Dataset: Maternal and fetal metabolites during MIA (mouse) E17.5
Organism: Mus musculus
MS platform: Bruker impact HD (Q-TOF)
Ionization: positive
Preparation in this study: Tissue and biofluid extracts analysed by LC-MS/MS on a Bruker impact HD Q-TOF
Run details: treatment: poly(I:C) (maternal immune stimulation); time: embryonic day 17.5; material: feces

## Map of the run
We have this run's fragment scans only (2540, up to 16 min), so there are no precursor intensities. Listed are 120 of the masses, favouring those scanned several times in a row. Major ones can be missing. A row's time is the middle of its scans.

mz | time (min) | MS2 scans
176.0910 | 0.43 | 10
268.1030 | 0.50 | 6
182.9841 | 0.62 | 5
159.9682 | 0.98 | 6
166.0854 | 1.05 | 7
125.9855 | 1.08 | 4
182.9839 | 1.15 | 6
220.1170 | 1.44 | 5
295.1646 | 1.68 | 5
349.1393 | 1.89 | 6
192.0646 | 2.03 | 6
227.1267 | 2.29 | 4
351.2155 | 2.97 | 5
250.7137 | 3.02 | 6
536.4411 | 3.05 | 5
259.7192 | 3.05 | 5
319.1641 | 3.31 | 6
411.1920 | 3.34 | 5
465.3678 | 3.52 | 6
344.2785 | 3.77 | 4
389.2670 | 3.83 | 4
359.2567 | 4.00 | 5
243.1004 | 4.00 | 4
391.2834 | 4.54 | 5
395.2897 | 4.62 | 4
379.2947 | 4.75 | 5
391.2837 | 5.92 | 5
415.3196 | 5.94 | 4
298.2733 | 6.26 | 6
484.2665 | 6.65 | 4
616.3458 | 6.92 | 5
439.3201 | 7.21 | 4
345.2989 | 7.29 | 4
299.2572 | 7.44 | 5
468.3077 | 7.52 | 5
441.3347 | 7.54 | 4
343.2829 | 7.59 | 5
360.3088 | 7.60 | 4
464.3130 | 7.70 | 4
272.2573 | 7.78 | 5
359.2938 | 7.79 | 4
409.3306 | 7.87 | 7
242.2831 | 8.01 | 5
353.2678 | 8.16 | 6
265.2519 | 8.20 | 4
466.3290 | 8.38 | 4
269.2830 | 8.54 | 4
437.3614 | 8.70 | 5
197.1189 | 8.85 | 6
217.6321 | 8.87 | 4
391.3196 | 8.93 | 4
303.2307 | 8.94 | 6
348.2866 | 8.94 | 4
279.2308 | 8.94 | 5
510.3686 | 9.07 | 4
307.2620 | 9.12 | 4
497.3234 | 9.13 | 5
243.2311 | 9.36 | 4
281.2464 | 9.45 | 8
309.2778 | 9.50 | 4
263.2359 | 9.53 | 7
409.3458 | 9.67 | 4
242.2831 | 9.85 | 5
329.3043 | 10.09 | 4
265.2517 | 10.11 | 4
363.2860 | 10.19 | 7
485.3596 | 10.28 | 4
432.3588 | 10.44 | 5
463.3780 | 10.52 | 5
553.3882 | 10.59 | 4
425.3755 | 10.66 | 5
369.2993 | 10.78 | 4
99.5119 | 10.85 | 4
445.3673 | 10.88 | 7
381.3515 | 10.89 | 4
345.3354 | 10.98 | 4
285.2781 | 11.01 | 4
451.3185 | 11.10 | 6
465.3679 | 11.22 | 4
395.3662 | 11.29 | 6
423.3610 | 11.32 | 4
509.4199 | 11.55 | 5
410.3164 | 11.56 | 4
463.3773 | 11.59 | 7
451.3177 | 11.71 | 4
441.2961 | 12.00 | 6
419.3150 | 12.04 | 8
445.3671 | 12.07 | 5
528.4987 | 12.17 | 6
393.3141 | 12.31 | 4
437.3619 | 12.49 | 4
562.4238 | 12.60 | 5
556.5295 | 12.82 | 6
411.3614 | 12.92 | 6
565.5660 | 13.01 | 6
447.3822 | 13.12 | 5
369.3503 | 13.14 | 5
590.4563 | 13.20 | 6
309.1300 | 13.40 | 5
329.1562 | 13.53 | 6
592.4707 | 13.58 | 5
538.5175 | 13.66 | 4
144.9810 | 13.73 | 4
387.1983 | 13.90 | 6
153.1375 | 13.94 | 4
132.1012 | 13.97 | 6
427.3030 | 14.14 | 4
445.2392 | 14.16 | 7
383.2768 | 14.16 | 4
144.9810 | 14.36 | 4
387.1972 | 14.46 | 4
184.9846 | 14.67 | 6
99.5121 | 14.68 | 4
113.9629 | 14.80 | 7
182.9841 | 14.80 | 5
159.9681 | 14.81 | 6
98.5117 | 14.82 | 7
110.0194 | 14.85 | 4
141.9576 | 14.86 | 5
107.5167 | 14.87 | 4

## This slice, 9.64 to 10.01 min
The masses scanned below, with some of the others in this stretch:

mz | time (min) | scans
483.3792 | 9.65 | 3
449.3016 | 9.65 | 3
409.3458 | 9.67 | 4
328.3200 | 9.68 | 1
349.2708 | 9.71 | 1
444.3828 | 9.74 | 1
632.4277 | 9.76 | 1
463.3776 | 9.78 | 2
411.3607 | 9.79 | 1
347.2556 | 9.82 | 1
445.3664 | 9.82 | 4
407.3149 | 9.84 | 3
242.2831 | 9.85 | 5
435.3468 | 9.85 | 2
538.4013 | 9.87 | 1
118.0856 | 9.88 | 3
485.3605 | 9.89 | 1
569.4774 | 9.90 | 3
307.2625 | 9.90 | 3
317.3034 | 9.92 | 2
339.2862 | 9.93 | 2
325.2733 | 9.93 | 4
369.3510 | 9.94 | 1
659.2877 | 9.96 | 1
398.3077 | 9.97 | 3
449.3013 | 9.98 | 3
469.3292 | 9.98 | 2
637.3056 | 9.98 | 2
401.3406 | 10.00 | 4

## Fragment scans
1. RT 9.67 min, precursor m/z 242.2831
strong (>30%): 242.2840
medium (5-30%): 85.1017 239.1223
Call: Ion formula C16H36N+; adduct and structure open. This scan alone may not settle the call.

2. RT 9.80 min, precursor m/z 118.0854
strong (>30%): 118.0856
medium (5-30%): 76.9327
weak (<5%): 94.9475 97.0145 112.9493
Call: Tentative composition C5H12NO2+.

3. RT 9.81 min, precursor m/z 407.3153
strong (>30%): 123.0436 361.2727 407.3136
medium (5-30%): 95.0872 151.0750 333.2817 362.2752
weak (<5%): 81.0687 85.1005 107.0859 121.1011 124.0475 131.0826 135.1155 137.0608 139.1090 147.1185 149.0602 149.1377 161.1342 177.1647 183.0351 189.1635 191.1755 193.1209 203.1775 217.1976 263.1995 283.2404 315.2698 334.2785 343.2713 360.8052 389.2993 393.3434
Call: Ion C25H43O4+, likely [M+H]+ of C25H42O4; structure open.
Assigned peaks:
- 85.1005: C6H13+
- 123.0436: C7H7O2+
- 135.1155: C10H15+
- 151.0750: C9H11O2+
- 189.1635: C14H21+
- 361.2727: C23H37O3+ (loss of C2H6O)
- 407.3136: precursor

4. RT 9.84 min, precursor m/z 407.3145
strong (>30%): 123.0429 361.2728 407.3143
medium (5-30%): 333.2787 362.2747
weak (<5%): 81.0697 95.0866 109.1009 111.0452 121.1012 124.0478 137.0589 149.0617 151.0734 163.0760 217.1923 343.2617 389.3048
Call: Ion C25H43O4+, likely [M+H]+ of C25H42O4; structure open.
Assigned peaks:
- 109.1009: C8H13+
- 123.0429: C7H7O2+
- 333.2787: C22H37O2+ (loss of C3H6O2)
- 361.2728: C23H37O3+ (loss of C2H6O)
- 407.3143: precursor

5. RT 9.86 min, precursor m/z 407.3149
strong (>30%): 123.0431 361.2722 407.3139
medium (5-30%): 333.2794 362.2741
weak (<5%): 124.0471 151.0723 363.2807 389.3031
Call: Ion C25H43O4+, likely [M+H]+ of C25H42O4; structure open. Likely class: Fatty Acyls.
Assigned peaks:
- 123.0431: C7H7O2+
- 361.2722: C23H37O3+ (loss of C2H6O)
- 407.3139: precursor

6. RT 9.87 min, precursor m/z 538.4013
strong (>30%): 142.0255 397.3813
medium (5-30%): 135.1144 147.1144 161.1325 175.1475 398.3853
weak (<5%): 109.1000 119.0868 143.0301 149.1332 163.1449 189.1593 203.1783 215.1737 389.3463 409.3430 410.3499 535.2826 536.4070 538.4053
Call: Ion C31H57NO4P+, likely [M+H]+ of C31H56NO4P; structure open. Likely class: Steroids and steroid derivatives.
Assigned peaks:
- 142.0255: C2H9NO4P+
- 161.1325: C12H17+
- 175.1475: C13H19+
- 397.3813: C29H49+
- 538.4053: precursor

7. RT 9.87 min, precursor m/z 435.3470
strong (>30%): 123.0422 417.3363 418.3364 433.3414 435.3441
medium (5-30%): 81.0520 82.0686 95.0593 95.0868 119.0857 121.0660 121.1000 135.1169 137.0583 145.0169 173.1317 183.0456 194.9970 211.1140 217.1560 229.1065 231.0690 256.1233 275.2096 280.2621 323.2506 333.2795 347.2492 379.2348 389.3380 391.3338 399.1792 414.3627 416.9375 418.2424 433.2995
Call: Ion C27H47O4+, likely [M+H]+ of C27H46O4; structure open.

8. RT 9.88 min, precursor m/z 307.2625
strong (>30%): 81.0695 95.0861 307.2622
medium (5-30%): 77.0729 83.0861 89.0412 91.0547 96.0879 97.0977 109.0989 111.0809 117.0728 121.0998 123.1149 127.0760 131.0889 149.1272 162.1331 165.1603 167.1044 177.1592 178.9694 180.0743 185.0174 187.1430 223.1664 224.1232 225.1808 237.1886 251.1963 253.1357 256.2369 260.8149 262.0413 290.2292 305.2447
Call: Ion formula C20H35O2+; adduct and structure open.

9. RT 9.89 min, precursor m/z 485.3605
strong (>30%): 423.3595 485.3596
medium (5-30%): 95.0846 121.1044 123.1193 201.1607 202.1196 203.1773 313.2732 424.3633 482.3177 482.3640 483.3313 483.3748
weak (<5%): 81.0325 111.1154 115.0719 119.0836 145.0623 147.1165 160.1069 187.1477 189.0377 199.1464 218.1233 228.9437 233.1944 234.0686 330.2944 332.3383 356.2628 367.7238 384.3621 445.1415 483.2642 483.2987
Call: Tentative composition C31H49O4+.

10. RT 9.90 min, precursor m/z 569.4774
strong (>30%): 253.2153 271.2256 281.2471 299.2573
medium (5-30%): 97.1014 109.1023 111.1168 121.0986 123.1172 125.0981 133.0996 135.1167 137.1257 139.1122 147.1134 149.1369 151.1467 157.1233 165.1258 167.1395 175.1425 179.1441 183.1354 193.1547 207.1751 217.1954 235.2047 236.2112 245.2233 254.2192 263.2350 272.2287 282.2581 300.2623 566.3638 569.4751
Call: Tentative composition C34H65O6+.
Assigned peaks:
- 97.1014: C7H13+
- 111.1168: C8H15+
- 123.1172: C9H15+
- 133.0996: C10H13+
- 135.1167: C10H15+
- 151.1467: C11H19+
- 165.1258: C11H17O+
- 235.2047: C16H27O+
- 245.2233: C18H29+
- 253.2153: C16H29O2+
- 263.2350: C18H31O+
- 271.2256: C16H31O3+
- 281.2471: C18H33O2+
- 299.2573: C18H35O3+
- 569.4751: precursor

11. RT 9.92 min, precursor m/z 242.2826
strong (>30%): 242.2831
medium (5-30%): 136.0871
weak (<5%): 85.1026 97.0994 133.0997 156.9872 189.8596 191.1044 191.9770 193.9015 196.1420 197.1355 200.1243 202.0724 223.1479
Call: Ion formula C16H36N+; adduct and structure open. This scan alone may not settle the call.

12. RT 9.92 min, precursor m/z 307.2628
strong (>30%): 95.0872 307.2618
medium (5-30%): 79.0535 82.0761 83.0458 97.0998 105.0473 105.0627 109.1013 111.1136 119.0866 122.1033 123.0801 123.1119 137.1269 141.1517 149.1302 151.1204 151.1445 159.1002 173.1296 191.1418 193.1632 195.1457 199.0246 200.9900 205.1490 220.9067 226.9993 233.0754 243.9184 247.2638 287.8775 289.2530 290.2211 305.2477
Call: Ion formula C20H35O2+; adduct and structure open. Some main peaks are unassigned, so the spectrum may be mixed.

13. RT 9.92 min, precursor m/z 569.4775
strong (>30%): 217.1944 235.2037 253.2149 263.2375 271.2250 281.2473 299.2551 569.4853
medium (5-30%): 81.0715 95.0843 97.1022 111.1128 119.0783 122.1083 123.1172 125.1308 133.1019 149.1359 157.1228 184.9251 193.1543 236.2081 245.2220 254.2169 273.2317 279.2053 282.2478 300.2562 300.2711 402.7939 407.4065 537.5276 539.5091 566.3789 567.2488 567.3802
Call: Tentative composition C34H65O6+.
Assigned peaks:
- 95.0843: C7H11+
- 123.1172: C9H15+
- 125.1308: C9H17+
- 217.1944: C16H25+
- 235.2037: C16H27O+
- 253.2149: C16H29O2+
- 271.2250: C16H31O3+
- 281.2473: C18H33O2+
- 299.2551: C18H35O3+

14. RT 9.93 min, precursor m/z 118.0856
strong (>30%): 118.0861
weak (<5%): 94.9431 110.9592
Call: Tentative composition C5H12NO2+. This scan alone may not settle the call.

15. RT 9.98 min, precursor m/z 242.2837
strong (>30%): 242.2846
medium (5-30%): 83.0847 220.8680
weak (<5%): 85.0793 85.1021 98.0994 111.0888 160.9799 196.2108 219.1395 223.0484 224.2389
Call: Ion formula C16H36N+; adduct and structure open.

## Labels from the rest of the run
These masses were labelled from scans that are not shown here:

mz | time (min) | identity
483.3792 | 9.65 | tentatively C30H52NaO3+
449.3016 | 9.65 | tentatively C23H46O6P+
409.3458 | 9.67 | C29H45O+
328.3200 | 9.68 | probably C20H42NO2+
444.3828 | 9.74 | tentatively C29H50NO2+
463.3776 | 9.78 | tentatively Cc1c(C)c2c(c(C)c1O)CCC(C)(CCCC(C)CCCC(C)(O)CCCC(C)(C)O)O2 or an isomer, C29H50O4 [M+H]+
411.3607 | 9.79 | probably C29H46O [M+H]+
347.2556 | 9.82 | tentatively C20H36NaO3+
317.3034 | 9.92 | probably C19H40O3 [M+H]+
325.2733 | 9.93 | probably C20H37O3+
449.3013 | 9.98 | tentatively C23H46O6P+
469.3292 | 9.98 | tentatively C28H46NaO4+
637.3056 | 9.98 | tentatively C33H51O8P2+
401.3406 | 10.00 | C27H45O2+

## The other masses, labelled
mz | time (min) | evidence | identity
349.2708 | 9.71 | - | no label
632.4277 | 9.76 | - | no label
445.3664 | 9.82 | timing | probably [M+H-H2O]+ of the molecule that gives 463.3776 (C29H50O4)
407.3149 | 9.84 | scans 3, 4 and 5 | probably C25H42O4 [M+H]+
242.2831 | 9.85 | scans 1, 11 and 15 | probably C16H36N+
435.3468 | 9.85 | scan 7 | probably C27H46O4 [M+H]+
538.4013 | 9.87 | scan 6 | probably C31H56NO4P [M+H]+
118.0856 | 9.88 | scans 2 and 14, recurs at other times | tentatively C5H12NO2+ (perhaps background, or a peak's tail)
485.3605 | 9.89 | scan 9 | tentatively C31H49O4+
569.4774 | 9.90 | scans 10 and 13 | tentatively C34H65O6+
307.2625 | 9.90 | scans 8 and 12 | probably C20H35O2+
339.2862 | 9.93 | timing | probably [M+Na]+ of the molecule that gives 317.3034 (C19H40O3)
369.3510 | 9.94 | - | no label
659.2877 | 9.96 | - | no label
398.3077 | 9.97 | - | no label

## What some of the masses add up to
- At 9.78 min, 2 masses probably come from one molecule, tentatively Cc1c(C)c2c(c(C)c1O)CCC(C)(CCCC(C)CCCC(C)(O)CCCC(C)(C)O)O2 or an isomer (C29H50O4): 463.3776 [M+H]+ and 445.3664 [M+H-H2O]+.
- At 9.92 min, 2 masses probably come from one molecule, C19H40O3: 317.3034 [M+H]+ and 339.2862 [M+Na]+.